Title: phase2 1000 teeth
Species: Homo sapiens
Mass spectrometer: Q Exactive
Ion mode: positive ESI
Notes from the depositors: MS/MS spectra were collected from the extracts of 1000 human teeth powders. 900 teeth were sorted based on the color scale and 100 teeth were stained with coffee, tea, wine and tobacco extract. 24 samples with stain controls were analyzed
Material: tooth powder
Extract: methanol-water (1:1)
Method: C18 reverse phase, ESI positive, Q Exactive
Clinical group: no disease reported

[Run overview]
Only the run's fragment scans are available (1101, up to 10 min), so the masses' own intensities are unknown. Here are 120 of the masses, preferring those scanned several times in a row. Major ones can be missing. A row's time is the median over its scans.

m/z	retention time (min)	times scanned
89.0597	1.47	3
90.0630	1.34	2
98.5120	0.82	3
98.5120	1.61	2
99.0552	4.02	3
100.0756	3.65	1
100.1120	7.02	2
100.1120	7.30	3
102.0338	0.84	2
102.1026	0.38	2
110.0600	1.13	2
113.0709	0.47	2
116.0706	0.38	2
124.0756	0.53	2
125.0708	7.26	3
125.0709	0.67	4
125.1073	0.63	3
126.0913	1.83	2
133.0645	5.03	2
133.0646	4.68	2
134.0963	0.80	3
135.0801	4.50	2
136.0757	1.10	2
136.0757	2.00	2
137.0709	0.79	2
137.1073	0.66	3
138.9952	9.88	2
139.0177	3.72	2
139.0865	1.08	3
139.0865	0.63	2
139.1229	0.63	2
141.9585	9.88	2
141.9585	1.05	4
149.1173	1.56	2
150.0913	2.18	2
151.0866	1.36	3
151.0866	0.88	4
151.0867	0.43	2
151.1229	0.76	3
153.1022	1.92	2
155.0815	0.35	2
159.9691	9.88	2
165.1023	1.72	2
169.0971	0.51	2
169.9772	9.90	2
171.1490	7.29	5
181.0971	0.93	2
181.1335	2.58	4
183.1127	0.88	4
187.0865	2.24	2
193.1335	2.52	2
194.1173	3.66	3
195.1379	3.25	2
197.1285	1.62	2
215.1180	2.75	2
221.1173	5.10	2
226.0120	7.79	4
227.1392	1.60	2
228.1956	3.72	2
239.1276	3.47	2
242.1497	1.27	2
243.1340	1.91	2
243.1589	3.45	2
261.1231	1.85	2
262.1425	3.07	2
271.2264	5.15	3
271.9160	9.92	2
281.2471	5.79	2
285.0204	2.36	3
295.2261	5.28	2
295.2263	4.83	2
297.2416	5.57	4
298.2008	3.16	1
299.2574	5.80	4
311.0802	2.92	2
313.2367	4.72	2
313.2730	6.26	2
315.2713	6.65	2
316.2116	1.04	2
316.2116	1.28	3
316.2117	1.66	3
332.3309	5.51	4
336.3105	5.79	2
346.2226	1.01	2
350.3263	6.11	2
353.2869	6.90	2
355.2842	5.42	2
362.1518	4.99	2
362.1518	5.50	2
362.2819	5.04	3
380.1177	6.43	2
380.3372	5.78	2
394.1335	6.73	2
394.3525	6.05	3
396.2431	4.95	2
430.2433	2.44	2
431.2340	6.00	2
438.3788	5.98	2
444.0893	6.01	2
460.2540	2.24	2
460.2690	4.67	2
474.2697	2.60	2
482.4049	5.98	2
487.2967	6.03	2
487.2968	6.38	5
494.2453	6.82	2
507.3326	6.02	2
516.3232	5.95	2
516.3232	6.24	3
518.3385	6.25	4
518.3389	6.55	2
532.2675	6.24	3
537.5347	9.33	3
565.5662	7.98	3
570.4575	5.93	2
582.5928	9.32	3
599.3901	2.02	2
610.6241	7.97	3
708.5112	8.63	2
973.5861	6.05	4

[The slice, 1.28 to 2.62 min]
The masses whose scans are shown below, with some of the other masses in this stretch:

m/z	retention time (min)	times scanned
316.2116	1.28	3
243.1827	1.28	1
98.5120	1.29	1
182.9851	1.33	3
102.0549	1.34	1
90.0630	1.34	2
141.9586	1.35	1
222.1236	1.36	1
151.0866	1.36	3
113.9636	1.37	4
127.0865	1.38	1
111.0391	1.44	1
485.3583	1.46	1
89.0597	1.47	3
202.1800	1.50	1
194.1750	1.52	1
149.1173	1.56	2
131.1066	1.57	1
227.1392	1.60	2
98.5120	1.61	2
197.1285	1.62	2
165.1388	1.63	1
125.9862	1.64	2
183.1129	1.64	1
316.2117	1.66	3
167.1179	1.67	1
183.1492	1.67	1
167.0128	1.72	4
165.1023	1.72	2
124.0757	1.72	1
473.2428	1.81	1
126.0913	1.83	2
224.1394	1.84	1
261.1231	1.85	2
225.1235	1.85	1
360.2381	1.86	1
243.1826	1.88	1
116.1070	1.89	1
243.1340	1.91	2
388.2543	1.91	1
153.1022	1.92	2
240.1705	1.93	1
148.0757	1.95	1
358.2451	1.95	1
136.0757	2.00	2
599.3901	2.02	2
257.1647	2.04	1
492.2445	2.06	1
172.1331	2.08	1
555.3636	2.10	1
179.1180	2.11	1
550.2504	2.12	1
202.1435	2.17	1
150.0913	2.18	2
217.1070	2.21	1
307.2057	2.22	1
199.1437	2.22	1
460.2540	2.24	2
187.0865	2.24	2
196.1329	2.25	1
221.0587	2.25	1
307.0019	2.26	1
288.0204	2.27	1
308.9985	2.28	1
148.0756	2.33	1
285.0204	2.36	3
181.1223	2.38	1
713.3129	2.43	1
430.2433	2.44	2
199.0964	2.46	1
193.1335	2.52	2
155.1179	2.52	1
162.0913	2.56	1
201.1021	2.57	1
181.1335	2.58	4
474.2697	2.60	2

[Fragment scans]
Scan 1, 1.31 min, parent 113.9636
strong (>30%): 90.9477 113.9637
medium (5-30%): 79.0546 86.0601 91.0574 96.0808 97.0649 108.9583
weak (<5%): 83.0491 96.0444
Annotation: No annotation.

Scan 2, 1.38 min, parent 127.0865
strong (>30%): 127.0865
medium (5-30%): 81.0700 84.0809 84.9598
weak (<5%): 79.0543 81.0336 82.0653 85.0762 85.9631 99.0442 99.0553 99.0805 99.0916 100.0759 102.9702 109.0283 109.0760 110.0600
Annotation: Likely formula C6H10N2O ([M+H]+, ion C6H11N2O+).

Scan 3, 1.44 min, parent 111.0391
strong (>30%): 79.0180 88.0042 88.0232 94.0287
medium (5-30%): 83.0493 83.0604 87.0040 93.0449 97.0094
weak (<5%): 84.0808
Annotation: Unassigned.

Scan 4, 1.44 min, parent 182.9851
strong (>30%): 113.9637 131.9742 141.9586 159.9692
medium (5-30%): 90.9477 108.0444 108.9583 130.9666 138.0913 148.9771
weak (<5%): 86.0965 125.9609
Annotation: Likely iron adduct ion: FeC5H7N2O2+. (p = 0.91)

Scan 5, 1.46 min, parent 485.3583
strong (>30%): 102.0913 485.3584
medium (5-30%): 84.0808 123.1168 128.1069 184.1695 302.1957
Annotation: Likely CC1(C)CC(OC(=O)CCC(=O)OC2CC(C)(C)N(CCO)C(C)(C)C2)CC(C)(C)N1CCO (C26H48N2O6, [M+H]+). (p = 0.72).
Possible structures for C26H48N2O6 [M+H]+ (probability):
0.72 CC1(C)CC(OC(=O)CCC(=O)OC2CC(C)(C)N(CCO)C(C)(C)C2)CC(C)(C)N1CCO
0.04 CCON1C(C)(C)CC(OC(=O)CCC(=O)OC2CC(C)(C)N(OCC)C(C)(C)C2)CC1(C)C
0.24 other
Annotated peaks:
485.3584: C26H49N2O6+ precursor
302.1957: C15H28NO5+ from *OC(=O)CCC(=O)OC1CC(C)(C)N(CCO)C(C)(C)C1
184.1695: C11H22NO+ from *C1CC(C)(C)N(CCO)C(C)(C)C1
128.1069: C7H14NO+
123.1168: C9H15+
102.0913: C5H12NO+
84.0808: C5H10N+ tetrahydropyridinium (piperidine type)

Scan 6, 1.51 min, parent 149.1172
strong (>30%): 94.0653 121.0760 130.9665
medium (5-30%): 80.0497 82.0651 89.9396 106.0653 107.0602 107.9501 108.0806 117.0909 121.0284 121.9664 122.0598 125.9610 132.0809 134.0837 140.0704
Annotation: Tentative composition C7H17O3+. This scan alone may not settle the call.

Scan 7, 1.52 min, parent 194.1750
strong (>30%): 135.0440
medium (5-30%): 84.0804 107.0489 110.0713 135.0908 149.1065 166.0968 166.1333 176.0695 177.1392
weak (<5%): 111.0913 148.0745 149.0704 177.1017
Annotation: Not annotated.

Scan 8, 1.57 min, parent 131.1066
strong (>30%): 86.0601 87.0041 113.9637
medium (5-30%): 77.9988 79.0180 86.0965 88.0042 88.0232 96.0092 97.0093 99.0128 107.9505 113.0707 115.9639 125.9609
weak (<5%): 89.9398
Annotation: By mass alone: 86.0965 C5H12N+, 86.0601 C4H8NO+. Often a marker: 86.0965 (leucine or isoleucine immonium); isomers are possible.

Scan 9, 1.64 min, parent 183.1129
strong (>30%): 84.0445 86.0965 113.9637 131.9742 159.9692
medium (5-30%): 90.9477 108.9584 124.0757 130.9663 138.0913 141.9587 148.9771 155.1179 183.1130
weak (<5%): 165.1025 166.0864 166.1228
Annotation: Tentative composition C9H15N2O2+.

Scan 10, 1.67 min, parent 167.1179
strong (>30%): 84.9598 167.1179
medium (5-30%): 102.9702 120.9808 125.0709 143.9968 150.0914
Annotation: Tentative composition C9H15N2O+. This scan alone may not settle the call. Some main peaks are unassigned, so the spectrum may be mixed.

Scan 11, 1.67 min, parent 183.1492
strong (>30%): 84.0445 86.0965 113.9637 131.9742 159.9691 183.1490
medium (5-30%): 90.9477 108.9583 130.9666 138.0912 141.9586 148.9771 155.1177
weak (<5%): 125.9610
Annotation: Likely formula C10H18N2O ([M+H]+, ion C10H19N2O+).

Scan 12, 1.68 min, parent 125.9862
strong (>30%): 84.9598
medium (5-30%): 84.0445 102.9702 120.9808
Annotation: Likely calcium adduct ion: CaC3H4NO2+. (p = 0.65)

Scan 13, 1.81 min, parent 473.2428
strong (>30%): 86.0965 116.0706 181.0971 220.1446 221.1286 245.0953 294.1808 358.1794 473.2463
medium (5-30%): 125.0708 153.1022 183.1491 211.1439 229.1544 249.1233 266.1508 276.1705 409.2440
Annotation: Candidate ion formulas, none certain: C21H37N4O6S+, score 0.36. By mass alone: 153.1022 C8H13N2O+, 125.0708 C6H9N2O+, 116.0706 C5H10NO2+, 86.0965 C5H12N+. Often a marker: 86.0965 (leucine or isoleucine immonium); isomers are possible.

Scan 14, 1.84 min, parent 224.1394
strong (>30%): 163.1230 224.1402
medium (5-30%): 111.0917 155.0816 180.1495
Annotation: The ion is C11H18N3O2+. This scan alone may not settle the call. (p = 0.92).
Annotated peaks:
224.1402: C11H18N3O2+ precursor
180.1495: C10H18N3+ (loss of CO2)
163.1230: C10H15N2+ (loss of CH3NO2)
155.0816: C7H11N2O2+ (loss of C4H7N)
111.0917: C6H11N2+ (loss of C5H7NO2)

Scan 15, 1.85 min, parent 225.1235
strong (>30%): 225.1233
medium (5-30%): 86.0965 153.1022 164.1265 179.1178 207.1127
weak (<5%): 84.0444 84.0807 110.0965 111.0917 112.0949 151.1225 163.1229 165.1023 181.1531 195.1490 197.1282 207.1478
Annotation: Tentative composition C11H17N2O3+. (p = 0.78).
Annotated peaks:
225.1233: C11H17N2O3+ precursor
207.1127: C11H15N2O2+ (loss of H2O)
197.1282: C10H17N2O2+ (loss of CO)
179.1178: C10H15N2O+ (loss of CH2O2)
165.1023: C9H13N2O+ (loss of C2H4O2)
163.1229: C10H15N2+ (loss of CH2O3)
153.1022: C8H13N2O+ (loss of C3H4O2)
151.1225: C9H15N2+ (loss of C2H2O3)
111.0917: C6H11N2+ (loss of C5H6O3)
110.0965: C7H12N+ (loss of C4H5NO3)
86.0965: C5H12N+ (loss of C6H5NO3)
84.0807: C5H10N+ (loss of C6H7NO3)
84.0444: C4H6NO+ (loss of C7H11NO2)

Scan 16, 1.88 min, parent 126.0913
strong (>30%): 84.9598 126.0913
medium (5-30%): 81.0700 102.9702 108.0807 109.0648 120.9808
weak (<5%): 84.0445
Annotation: The ion is C7H12NO+. Some main peaks are unassigned, so the spectrum may be mixed.

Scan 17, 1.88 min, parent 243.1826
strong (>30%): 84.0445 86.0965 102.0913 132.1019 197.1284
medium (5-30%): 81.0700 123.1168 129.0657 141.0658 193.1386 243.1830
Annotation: By mass alone: 141.0658 C6H9N2O2+, 132.1019 C6H14NO2+, 129.0657 C5H9N2O2+, 123.1168 C9H15+, 102.0913 C5H12NO+, 86.0965 C5H12N+, 84.0445 C4H6NO+, 81.0700 C6H9+. Often a marker: 86.0965 (leucine or isoleucine immonium), 84.0445 (glutamate or glutamine fragment); isomers are possible.

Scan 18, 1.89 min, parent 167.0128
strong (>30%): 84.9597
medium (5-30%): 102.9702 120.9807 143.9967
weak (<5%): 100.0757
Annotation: Reads as inorganic or metal-containing ion. (p = 0.80)

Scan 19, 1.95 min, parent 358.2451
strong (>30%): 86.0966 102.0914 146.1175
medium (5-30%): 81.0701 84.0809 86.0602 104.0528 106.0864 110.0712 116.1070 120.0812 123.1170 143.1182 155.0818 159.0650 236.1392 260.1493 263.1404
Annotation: Tentative composition C15H36NO8+. This scan alone may not settle the call. (p = 0.67).
Annotated peaks:
260.1493: C12H22NO5+
159.0650: C7H11O4+
123.1170: C9H15+
81.0701: C6H9+

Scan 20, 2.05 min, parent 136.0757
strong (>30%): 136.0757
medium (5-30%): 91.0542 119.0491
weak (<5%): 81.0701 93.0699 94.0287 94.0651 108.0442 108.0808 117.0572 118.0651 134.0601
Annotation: The ion is C8H10NO+. (p = 1.00).
Annotated peaks:
136.0757: C8H10NO+ precursor
119.0491: C8H7O+ (loss of NH3)
118.0651: C8H8N+ (loss of H2O)
108.0808: C7H10N+ (loss of CO)
108.0442: C6H6NO+ (loss of C2H4)
94.0651: C6H8N+ (loss of C2H2O)
94.0287: C5H4NO+ (loss of C3H6)
93.0699: C7H9+ (loss of HNCO)
91.0542: C7H7+ (loss of CH3NO)
81.0701: C6H9+ (loss of C2HNO)

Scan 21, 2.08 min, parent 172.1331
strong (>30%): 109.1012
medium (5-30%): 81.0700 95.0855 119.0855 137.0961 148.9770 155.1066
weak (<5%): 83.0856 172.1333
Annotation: Likely formula C9H14O2 ([M+NH4]+, ion C9H18NO2+). (p = 0.83).
Annotated peaks:
172.1333: C9H18NO2+ precursor
155.1066: C9H15O2+ (loss of NH3)
137.0961: C9H13O+ (loss of H2O + NH3)
119.0855: C9H11+ (loss of 2 H2O + NH3)
109.1012: C8H13+ (loss of CH5NO2)
95.0855: C7H11+ (loss of C2H7NO2)
83.0856: C6H11+ (loss of C3H7NO2)
81.0700: C6H9+ (loss of C3H9NO2)

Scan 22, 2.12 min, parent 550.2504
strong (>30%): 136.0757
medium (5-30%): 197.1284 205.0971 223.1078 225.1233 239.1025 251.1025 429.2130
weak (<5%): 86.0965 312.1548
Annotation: Likely formula C25H35N5O9 ([M+H]+, ion C25H36N5O9+). (p = 0.99).
Possible structures for C25H35N5O9 [M+H]+ (probability):
0.12 CC(C)CC(NC(=O)C1CCC(=O)N1)C(=O)NC(CO)C(=O)NC(Cc1ccc(O)cc1)C(=O)NCC(=O)O (in silico)
0.04 CCC(C)C(NC(=O)C1CCC(=O)N1)C(=O)NC(CO)C(=O)NC(Cc1ccc(O)cc1)C(=O)NCC(=O)O (in silico)
0.84 other
Annotated peaks:
312.1548: C14H22N3O5+
251.1025: C12H15N2O4+
239.1025: C11H15N2O4+
225.1233: C11H17N2O3+
223.1078: C11H15N2O3+
205.0971: C11H13N2O2+
197.1284: C10H17N2O2+
136.0757: C8H10NO+
86.0965: C5H12N+

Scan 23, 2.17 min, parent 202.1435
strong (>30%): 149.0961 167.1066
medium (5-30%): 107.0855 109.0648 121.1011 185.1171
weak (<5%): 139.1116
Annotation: Likely formula C10H16O3 ([M+NH4]+, ion C10H20NO3+). (p = 0.99).
Possible structures for C10H16O3 [M+NH4]+ (probability):
0.17 CC(=O)CCCCC1CCC(=O)O1 (in silico)
0.03 CC(=O)CCC1CC(=O)OC1(C)C
0.03 6,6-dimethyl-5-(2-oxopropyl)oxan-2-one, CC(=O)CC1CCC(=O)OC1(C)C
0.77 other
Annotated peaks:
185.1171: C10H17O3+ (loss of NH3)
167.1066: C10H15O2+ (loss of H2O + NH3)
149.0961: C10H13O+ (loss of 2 H2O + NH3)
139.1116: C9H15O+ (loss of CH5NO2)
121.1011: C9H13+
109.0648: C7H9O+
107.0855: C8H11+

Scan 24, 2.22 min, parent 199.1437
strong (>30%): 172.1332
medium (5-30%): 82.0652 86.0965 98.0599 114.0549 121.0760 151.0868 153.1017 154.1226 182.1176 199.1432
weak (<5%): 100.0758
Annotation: The ion is C10H19N2O2+. (p = 0.99).
Annotated peaks:
199.1432: C10H19N2O2+ precursor
182.1176: C10H16NO2+ (loss of NH3)
172.1332: C9H18NO2+ (loss of HCN)
154.1226: C9H16NO+ (loss of CH3NO)
153.1017: C8H13N2O+ (loss of C2H6O)
151.0868: C8H11N2O+
121.0760: C7H9N2+
114.0549: C5H8NO2+ (loss of C5H11N)
100.0758: C5H10NO+ (loss of C5H9NO)
98.0599: C5H8NO+ (loss of C5H11NO)
86.0965: C5H12N+ (loss of C5H7NO2)
82.0652: C5H8N+ (loss of C5H11NO2)

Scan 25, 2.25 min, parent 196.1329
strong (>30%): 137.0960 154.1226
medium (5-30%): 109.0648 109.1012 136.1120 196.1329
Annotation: The ion is C11H18NO2+. (p = 1.00).
Annotated peaks:
196.1329: C11H18NO2+ precursor
154.1226: C9H16NO+ (loss of C2H2O)
137.0960: C9H13O+ (loss of C2H5NO)
136.1120: C9H14N+ (loss of C2H4O2)
109.1012: C8H13+ (loss of C3H5NO2)
109.0648: C7H9O+ (loss of C4H9NO)

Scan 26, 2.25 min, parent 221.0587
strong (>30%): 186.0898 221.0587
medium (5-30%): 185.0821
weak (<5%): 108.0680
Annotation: Likely formula C10H9ClN4 ([M+H]+, ion C10H10ClN4+). (p = 0.98).
Possible structures for C10H9ClN4 [M+H]+ (probability):
0.23 4-N-(6-chloropyridazin-3-yl)benzene-1,4-diamine, Nc1ccc(Nc2ccc(Cl)nn2)cc1
0.04 4-N-(5-chloropyrimidin-2-yl)benzene-1,4-diamine, Nc1ccc(Nc2ncc(Cl)cn2)cc1
0.03 Nc1ccc(Nc2nccc(Cl)n2)cc1 (in silico)
0.70 other
Annotated peaks:
221.0587: C10H10ClN4+ precursor
186.0898: C10H10N4+•
185.0821: C10H9N4+ (loss of HCl)

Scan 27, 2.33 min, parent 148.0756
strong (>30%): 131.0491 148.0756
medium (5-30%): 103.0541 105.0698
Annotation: The ion is C9H10NO+. (p = 1.00). Class: Cinnamic acids and derivatives.
Annotated peaks:
148.0756: C9H10NO+ precursor
131.0491: C9H7O+ (loss of NH3)
105.0698: C8H9+ (loss of HNCO)
103.0541: C8H7+ (loss of CH3NO)

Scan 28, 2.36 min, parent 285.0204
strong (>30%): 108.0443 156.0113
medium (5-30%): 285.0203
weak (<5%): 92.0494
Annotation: C10H9ClN4O2S, seen as [M+H]+. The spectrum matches Sulfachloropyridazine, Nc1ccc(S(=O)(=O)Nc2ccc(Cl)nn2)cc1 (MSI level 2).
Annotated peaks:
285.0203: C10H10ClN4O2S+ precursor
156.0113: C6H6NO2S+ from *S(=O)(=O)c1ccc(N)cc1
108.0443: C6H6NO+ (loss of C4H4ClN3OS)
92.0494: C6H6N+ from *c1ccc(N)cc1

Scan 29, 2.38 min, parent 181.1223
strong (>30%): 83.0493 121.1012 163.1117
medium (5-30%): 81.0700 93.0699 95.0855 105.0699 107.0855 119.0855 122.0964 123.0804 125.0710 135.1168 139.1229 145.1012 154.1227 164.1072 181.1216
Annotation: The ion is C11H17O2+. (p = 1.00).
Annotated peaks:
181.1216: C11H17O2+ precursor
163.1117: C11H15O+ (loss of H2O)
145.1012: C11H13+ (loss of 2 H2O)
135.1168: C10H15+ (loss of CH2O2)
123.0804: C8H11O+ (loss of C3H6O)
121.1012: C9H13+ (loss of C2H4O2)
119.0855: C9H11+ (loss of C2H6O2)
107.0855: C8H11+ (loss of C3H6O2)
105.0699: C8H9+ (loss of C3H8O2)
95.0855: C7H11+ (loss of C4H6O2)
93.0699: C7H9+ (loss of C4H8O2)
83.0493: C5H7O+ (loss of C6H10O)
81.0700: C6H9+ (loss of C5H8O2)

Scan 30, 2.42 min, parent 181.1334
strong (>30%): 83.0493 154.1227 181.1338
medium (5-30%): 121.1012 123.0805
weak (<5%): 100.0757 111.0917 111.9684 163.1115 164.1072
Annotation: The ion is C10H17N2O+. (p = 1.00).
Annotated peaks:
181.1338: C10H17N2O+ precursor
164.1072: C10H14NO+ (loss of NH3)
154.1227: C9H16NO+ (loss of HCN)
123.0805: C8H11O+ (loss of C2H6N2)
121.1012: C9H13+ (loss of CH4N2O)
111.0917: C6H11N2+ (loss of C4H6O)
100.0757: C5H10NO+ (loss of C5H7N)
83.0493: C5H7O+ (loss of C5H10N2)

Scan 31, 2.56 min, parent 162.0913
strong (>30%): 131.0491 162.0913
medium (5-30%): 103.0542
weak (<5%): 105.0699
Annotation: The ion is C10H12NO+. (p = 1.00).
Annotated peaks:
162.0913: C10H12NO+ precursor
131.0491: C9H7O+ (loss of CH5N)
105.0699: C8H9+ (loss of C2H3NO)
103.0542: C8H7+ (loss of C2H5NO)

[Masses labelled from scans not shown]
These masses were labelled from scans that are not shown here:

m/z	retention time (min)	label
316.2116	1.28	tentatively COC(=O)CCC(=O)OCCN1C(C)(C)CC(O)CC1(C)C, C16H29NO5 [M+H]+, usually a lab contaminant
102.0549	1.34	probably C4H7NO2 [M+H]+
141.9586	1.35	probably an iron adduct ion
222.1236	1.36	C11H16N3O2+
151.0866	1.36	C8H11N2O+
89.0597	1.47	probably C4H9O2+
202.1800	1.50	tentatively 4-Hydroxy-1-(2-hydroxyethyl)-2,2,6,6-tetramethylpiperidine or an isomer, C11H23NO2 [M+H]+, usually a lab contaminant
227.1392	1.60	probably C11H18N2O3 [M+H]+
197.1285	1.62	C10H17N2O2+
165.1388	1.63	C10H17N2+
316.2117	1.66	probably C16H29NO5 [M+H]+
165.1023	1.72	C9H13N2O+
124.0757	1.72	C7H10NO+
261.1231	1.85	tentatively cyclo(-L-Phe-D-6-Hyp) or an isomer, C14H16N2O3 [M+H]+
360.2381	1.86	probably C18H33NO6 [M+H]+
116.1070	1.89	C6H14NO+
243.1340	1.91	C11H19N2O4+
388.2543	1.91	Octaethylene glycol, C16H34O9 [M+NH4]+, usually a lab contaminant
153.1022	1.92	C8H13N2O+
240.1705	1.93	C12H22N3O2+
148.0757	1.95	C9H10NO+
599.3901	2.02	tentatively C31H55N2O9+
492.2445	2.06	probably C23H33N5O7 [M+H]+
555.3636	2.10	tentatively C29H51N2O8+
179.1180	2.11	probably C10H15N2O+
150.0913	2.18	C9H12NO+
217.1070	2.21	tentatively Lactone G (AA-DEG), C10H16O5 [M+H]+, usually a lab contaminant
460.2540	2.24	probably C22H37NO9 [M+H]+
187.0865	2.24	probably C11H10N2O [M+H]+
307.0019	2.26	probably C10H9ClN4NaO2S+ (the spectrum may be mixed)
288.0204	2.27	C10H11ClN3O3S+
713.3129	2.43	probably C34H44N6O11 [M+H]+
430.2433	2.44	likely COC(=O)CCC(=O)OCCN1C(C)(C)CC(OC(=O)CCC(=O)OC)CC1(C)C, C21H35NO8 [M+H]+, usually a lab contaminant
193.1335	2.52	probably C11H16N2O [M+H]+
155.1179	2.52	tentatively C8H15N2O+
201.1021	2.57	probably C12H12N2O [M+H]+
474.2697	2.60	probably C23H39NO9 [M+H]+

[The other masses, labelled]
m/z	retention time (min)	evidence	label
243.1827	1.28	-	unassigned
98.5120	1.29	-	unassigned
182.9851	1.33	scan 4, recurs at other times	probably an iron adduct ion (perhaps background, or a peak's tail)
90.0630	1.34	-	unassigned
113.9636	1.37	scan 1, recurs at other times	unassigned (perhaps background, or a peak's tail)
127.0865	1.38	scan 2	probably C6H10N2O [M+H]+
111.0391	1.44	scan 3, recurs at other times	unassigned (perhaps background, or a peak's tail)
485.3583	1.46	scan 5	likely CC1(C)CC(OC(=O)CCC(=O)OC2CC(C)(C)N(CCO)C(C)(C)C2)CC(C)(C)N1CCO, C26H48N2O6 [M+H]+, usually a lab contaminant
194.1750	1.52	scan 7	unassigned
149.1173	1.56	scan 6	tentatively C7H17O3+
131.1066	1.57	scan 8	unassigned
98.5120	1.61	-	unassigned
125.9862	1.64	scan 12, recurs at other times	probably a calcium adduct ion (perhaps background, or a peak's tail)
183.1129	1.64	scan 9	tentatively C9H15N2O2+
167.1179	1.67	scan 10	tentatively C9H15N2O+ (the spectrum may be mixed)
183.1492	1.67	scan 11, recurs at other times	probably C10H18N2O [M+H]+ (perhaps background, or a peak's tail)
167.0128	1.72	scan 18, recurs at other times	probably an inorganic or metal-containing ion (perhaps background, or a peak's tail)
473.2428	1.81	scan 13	unassigned
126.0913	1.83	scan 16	probably C7H12NO+ (the spectrum may be mixed)
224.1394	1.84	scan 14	probably C11H18N3O2+
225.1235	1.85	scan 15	tentatively C11H17N2O3+
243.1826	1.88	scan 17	unassigned
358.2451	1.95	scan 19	tentatively C15H36NO8+
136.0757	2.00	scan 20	C8H10NO+
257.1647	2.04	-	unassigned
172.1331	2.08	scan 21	probably C9H14O2 [M+NH4]+
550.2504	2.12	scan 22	probably C25H35N5O9 [M+H]+
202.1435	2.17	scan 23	probably C10H16O3 [M+NH4]+
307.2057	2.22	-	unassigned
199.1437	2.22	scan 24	C10H19N2O2+
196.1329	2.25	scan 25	C11H18NO2+
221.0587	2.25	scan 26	probably C10H9ClN4 [M+H]+
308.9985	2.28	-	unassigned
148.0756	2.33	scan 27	C9H10NO+
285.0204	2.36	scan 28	putatively Sulfachloropyridazine, C10H9ClN4O2S [M+H]+, often an added standard
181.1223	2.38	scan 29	C11H17O2+
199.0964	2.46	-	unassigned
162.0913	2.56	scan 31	C10H12NO+
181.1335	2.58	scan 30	C10H17N2O+